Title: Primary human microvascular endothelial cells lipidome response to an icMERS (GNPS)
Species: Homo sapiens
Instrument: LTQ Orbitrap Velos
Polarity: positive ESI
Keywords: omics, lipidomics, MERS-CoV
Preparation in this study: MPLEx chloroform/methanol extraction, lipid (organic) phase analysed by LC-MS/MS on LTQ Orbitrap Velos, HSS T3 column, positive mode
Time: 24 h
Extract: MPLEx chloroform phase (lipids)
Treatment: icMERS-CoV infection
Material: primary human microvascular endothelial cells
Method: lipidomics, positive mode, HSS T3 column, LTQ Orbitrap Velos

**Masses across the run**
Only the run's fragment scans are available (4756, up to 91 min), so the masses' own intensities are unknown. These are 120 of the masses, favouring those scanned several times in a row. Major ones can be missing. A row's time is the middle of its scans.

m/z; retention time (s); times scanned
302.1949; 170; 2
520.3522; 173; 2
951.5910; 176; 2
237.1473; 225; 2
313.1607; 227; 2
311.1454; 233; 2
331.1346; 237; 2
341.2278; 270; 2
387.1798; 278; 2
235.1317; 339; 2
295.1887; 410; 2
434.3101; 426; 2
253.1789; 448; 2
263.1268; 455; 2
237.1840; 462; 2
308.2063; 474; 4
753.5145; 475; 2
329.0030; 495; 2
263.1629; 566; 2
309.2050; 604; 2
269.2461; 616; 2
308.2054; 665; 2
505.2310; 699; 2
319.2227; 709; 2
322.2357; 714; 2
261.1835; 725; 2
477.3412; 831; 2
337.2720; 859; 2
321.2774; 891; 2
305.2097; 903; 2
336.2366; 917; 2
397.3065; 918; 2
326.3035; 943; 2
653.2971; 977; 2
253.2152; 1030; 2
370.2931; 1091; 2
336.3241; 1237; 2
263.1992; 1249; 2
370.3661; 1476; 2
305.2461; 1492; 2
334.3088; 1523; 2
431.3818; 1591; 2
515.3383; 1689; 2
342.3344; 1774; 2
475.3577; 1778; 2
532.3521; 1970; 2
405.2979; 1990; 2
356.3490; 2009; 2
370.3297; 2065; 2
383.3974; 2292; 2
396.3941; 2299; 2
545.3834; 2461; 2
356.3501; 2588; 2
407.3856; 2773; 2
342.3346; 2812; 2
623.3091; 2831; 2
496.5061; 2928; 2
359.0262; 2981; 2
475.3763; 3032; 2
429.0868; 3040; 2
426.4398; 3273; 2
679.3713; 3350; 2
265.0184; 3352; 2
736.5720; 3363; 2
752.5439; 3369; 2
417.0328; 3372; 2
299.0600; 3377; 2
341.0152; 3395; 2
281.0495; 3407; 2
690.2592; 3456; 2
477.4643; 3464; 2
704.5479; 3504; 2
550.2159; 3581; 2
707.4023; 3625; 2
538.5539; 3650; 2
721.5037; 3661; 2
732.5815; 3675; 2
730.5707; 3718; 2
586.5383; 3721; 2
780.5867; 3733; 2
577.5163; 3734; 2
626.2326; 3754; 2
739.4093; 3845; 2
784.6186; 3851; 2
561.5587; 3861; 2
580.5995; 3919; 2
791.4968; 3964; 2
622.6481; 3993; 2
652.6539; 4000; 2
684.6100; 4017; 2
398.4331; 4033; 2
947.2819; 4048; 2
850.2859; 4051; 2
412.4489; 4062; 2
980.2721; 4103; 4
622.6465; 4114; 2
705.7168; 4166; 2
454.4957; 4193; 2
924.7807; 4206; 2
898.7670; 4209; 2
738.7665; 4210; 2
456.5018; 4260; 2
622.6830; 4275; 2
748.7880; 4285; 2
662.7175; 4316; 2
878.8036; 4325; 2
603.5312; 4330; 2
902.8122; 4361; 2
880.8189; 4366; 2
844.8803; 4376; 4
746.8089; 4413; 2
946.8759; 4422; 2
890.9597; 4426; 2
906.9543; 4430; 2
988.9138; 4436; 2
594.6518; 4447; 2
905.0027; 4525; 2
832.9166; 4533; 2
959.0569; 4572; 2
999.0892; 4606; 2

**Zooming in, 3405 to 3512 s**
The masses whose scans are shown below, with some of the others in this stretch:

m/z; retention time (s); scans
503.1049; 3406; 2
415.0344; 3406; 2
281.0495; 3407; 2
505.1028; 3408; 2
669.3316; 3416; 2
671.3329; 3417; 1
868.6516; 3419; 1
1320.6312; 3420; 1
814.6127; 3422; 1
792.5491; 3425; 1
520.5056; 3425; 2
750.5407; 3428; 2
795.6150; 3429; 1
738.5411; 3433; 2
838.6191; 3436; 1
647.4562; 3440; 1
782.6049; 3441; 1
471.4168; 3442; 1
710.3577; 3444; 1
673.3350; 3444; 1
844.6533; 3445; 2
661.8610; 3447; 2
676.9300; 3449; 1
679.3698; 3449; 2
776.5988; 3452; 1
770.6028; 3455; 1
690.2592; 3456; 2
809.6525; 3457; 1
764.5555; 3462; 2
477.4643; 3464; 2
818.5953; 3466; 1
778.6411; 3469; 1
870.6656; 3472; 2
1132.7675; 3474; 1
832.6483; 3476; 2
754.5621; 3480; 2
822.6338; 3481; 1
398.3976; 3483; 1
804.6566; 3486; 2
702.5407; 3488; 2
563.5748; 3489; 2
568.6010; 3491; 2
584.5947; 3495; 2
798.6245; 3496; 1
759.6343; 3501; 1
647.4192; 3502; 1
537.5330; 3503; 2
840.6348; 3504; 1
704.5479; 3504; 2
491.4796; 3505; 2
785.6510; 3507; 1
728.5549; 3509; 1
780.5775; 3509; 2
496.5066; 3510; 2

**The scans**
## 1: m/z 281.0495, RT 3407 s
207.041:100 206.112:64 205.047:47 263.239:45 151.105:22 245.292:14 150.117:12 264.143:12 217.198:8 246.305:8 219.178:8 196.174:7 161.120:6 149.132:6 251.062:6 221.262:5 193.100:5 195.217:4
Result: Ion formula probably C13H14ClN2OS+. A better scan would help confirm this.

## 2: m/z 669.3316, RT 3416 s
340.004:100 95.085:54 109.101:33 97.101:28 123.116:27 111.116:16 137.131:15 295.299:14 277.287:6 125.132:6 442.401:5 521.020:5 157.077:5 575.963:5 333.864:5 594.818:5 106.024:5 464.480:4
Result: By mass alone: 125.132 C9H17+, 123.116 C9H15+, 111.116 C8H15+, 109.101 C8H13+, 97.101 C7H13+, 95.085 C7H11+.

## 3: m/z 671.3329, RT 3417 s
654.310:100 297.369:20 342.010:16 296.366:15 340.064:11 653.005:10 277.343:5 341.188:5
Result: Tentative formulas, best first: C32H51N2O13+ 0.13.

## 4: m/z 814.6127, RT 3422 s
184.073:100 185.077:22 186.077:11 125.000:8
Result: Probably PC 38:3, C46H86NO8P, as [M+H]+. What was isolated is the M+2 isotope of that ion.

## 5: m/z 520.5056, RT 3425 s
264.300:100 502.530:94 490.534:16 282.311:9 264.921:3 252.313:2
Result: Composition C34H66NO2+; not identified further. A better scan would help confirm this. Much of the strong signal is not assigned to this ion.

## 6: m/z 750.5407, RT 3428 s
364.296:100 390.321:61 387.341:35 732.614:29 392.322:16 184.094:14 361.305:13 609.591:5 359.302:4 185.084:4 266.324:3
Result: Ion formula probably C43H77NO7P+. A better scan would help confirm this.

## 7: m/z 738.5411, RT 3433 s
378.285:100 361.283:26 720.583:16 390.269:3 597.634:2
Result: Ion formula probably C42H77NO7P+.

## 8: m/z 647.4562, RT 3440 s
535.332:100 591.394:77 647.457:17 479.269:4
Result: [M+H]+ of C42H63O3P, probably Irgafos 168, CC(C)(C)c1ccc(OP(Oc2ccc(C(C)(C)C)cc2C(C)(C)C)Oc2ccc(C(C)(C)C)cc2C(C)(C)C)c(C(C)(C)C)c1.
Annotated peaks:
479.269 = C30H40O3P+
535.332 = C34H48O3P+
591.394 = C38H56O3P+ (C4H8 lost)
647.457 = C42H64O3P+ (precursor)
Chance of each structure for C42H63O3P [M+H]+:
Irgafos 168, CC(C)(C)c1ccc(OP(Oc2ccc(C(C)(C)C)cc2C(C)(C)C)Oc2ccc(C(C)(C)C)cc2C(C)(C)C)c(C(C)(C)C)c1 0.83
something else 0.17

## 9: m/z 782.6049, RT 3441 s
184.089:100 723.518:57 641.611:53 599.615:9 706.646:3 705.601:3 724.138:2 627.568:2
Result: Tentatively the lipid PE 40:2 (C45H86NO8P, [M+H-H2O]+). A better scan would help confirm this.

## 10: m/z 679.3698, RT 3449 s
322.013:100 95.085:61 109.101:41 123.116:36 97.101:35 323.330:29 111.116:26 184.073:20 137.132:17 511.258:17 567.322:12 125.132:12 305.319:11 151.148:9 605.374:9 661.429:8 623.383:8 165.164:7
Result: By mass alone: 165.164 C12H21+, 151.148 C11H19+, 137.132 C10H17+, 125.132 C9H17+, 123.116 C9H15+, 111.116 C8H15+, 109.101 C8H13+, 97.101 C7H13+, 95.085 C7H11+.

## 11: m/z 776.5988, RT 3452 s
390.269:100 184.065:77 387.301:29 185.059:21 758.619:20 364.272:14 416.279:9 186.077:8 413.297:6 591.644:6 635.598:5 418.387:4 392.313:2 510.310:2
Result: Ion formula probably C46H82NO8+. A better scan would help confirm this. Much of the strong signal is not assigned to this ion.

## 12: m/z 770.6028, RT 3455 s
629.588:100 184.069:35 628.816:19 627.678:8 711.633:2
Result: Ion formula probably C44H85NO7P+.

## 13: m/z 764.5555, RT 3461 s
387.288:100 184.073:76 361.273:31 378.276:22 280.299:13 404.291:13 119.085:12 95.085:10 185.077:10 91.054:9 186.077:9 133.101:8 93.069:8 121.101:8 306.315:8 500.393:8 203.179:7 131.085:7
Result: [M+H]+ of PC O-36:6, C44H78NO7P (rule-based lipid annotation).
Annotated peaks:
91.054 = C7H7+
93.069 = C7H9+
95.085 = C7H11+
119.085 = C9H11+
121.101 = C9H13+
131.085 = C10H11+
133.101 = C10H13+
184.073 = C5H15NO4P+
203.179 = C15H23+
280.299 = C19H38N+
306.315 = C21H40N+
361.273 = C23H37O3+
378.276 = C19H41NO4P+
387.288 = C25H39O3+
404.291 = C21H43NO4P+

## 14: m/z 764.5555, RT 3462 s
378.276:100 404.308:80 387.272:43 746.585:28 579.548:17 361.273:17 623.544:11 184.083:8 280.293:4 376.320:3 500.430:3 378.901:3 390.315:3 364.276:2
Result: Ion C44H79NO7P+, likely [M+H]+ of C44H78NO7P; structure open. A better scan would help confirm this.
Annotated peaks:
361.273 = C23H37O3+
378.276 = C19H41NO4P+
579.548 = C41H71O+

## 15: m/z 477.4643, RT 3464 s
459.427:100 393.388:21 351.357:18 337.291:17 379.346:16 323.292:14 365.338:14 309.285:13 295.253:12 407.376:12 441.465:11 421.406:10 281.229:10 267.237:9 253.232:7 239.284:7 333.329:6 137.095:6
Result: Composition C32H61O2+; not identified further. A better scan would help confirm this. Much of the strong signal is not assigned to this ion.

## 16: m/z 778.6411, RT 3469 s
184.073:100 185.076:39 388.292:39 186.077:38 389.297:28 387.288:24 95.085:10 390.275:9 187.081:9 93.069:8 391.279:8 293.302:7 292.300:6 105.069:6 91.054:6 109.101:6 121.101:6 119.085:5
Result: By mass alone: 121.101 C9H13+, 119.085 C9H11+, 109.101 C8H13+, 105.069 C8H9+, 95.085 C7H11+, 93.069 C7H9+, 91.054 C7H7+.

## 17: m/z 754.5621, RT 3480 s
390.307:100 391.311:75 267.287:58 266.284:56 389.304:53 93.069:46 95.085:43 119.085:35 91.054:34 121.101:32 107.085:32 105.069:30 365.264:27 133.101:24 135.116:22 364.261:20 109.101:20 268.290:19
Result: Ion formula probably C43H79NO7P+. What was isolated is the M+2 isotope of that ion.

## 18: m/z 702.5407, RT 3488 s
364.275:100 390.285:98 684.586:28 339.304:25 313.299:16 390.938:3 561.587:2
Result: Ion formula probably C39H77NO7P+. A better scan would help confirm this.

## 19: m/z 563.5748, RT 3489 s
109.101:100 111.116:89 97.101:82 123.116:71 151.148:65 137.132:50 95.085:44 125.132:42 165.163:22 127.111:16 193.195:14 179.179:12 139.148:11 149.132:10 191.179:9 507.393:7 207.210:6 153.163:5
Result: Ion C38H75O2+, likely [M+H]+ of C38H74O2; structure open.
Annotated peaks:
95.085 = C7H11+
97.101 = C7H13+
109.101 = C8H13+
111.116 = C8H15+
123.116 = C9H15+
125.132 = C9H17+
127.111 = C8H15O+
137.132 = C10H17+
139.148 = C10H19+
149.132 = C11H17+
151.148 = C11H19+
153.163 = C11H21+
165.163 = C12H21+
179.179 = C13H23+
191.179 = C14H23+
193.195 = C14H25+
207.210 = C15H27+

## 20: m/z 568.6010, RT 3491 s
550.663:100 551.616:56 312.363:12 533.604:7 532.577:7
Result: Ion formula probably C37H78NO2+. A better scan would help confirm this.

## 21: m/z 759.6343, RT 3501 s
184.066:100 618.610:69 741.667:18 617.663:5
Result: Ion formula probably C43H88N2O6P+.

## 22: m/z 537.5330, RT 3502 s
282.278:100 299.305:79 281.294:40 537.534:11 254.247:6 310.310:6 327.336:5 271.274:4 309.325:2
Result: Tentatively N-[2-(hexadecanoylamino)ethyl]hexadecanamide, CCCCCCCCCCCCCCCC(=O)NCCNC(=O)CCCCCCCCCCCCCCC or a related isomer (C34H68N2O2, [M+H]+).
Annotated peaks:
254.247 = C16H32NO+
271.274 = C16H35N2O+
281.294 = C18H37N2+
282.278 = C18H36NO+
299.305 = C18H39N2O+
310.310 = C20H40NO+
327.336 = C20H43N2O+
537.534 = C34H69N2O2+ (precursor)

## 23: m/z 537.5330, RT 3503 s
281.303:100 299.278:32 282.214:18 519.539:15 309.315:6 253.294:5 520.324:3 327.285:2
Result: Composition C34H69N2O2+; not identified further. A better scan would help confirm this. Much of the strong signal is not assigned to this ion.

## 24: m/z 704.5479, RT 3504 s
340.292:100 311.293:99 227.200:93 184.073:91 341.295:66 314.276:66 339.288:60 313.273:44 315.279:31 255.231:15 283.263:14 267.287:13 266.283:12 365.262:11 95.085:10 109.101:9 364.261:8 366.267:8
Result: By mass alone: 109.101 C8H13+, 95.085 C7H11+.

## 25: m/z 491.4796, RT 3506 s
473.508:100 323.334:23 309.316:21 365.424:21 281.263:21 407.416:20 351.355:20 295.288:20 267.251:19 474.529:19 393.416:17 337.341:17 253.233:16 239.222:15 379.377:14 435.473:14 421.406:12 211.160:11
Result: Ion formula probably C33H63O2+. A better scan would help confirm this. Much of the strong signal is not assigned to this ion.

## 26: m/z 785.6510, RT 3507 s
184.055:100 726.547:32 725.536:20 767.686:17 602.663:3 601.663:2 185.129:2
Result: Ion formula probably C45H90N2O6P+. Much of the strong signal is not assigned to this ion.

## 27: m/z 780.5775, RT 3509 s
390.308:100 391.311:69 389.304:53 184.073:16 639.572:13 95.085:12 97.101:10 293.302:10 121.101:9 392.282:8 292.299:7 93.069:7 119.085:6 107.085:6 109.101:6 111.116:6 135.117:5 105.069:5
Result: By mass alone: 135.117 C10H15+, 121.101 C9H13+, 119.085 C9H11+, 111.116 C8H15+, 109.101 C8H13+, 107.085 C8H11+, 105.069 C8H9+, 97.101 C7H13+, 95.085 C7H11+, 93.069 C7H9+.

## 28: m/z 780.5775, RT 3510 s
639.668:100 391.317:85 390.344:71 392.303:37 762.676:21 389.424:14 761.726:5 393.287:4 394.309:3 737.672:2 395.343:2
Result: Ion formula probably C45H81NO7P+. What was isolated is the M+2 isotope of that ion.

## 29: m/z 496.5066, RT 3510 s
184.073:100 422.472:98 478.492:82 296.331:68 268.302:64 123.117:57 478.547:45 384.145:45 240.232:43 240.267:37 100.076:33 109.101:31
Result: Reads as inorganic or metal-containing ion. A better scan would help confirm this.

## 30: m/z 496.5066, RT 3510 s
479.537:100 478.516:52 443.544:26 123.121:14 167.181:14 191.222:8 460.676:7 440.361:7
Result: Ion formula probably C32H66NO2+. A better scan would help confirm this.

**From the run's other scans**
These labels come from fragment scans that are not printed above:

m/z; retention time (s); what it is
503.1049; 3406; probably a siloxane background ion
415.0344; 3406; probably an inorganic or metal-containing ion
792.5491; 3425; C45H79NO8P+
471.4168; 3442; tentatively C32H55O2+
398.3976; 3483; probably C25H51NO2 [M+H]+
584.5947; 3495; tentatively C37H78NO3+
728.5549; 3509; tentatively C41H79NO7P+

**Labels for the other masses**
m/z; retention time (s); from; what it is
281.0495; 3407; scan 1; tentatively C13H14ClN2OS+
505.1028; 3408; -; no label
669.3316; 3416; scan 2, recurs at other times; no label (perhaps background, or a peak's tail)
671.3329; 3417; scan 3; no label
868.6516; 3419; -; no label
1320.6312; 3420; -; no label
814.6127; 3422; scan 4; perhaps an isotope peak of C46H87NO8P+
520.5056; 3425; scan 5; probably C34H66NO2+ (the spectrum may be mixed)
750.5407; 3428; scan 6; tentatively C43H77NO7P+
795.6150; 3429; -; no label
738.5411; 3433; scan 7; tentatively C42H77NO7P+
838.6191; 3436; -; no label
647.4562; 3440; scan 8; likely Irgafos 168, C42H63O3P [M+H]+, usually a lab contaminant
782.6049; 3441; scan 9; tentatively PE 40:2, C45H86NO8P [M+H-H2O]+
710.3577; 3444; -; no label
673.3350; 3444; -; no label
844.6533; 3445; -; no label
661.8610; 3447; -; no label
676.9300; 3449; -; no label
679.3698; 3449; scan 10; no label
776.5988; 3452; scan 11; tentatively C46H82NO8+ (the spectrum may be mixed)
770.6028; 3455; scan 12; tentatively C44H85NO7P+
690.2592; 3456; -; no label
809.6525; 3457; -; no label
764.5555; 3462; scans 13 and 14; PC O-36:6, C44H78NO7P [M+H]+
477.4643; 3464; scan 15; probably C32H61O2+ (the spectrum may be mixed)
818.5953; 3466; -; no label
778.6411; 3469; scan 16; no label
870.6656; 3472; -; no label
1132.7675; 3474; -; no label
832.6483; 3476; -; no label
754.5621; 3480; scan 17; perhaps an isotope peak of C43H79NO7P+
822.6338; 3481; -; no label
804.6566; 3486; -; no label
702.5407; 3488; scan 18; tentatively C39H77NO7P+
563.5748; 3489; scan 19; probably C38H74O2 [M+H]+
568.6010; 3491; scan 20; tentatively C37H78NO2+
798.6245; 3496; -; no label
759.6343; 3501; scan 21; tentatively C43H88N2O6P+
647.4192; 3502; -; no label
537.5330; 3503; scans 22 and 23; tentatively N-[2-(hexadecanoylamino)ethyl]hexadecanamide or an isomer, C34H68N2O2 [M+H]+, usually a lab contaminant
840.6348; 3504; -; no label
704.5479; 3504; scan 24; no label
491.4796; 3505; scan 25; tentatively C33H63O2+ (the spectrum may be mixed)
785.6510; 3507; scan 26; tentatively C45H90N2O6P+ (the spectrum may be mixed)
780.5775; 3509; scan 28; perhaps an isotope peak of C45H81NO7P+
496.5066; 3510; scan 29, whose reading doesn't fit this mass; no label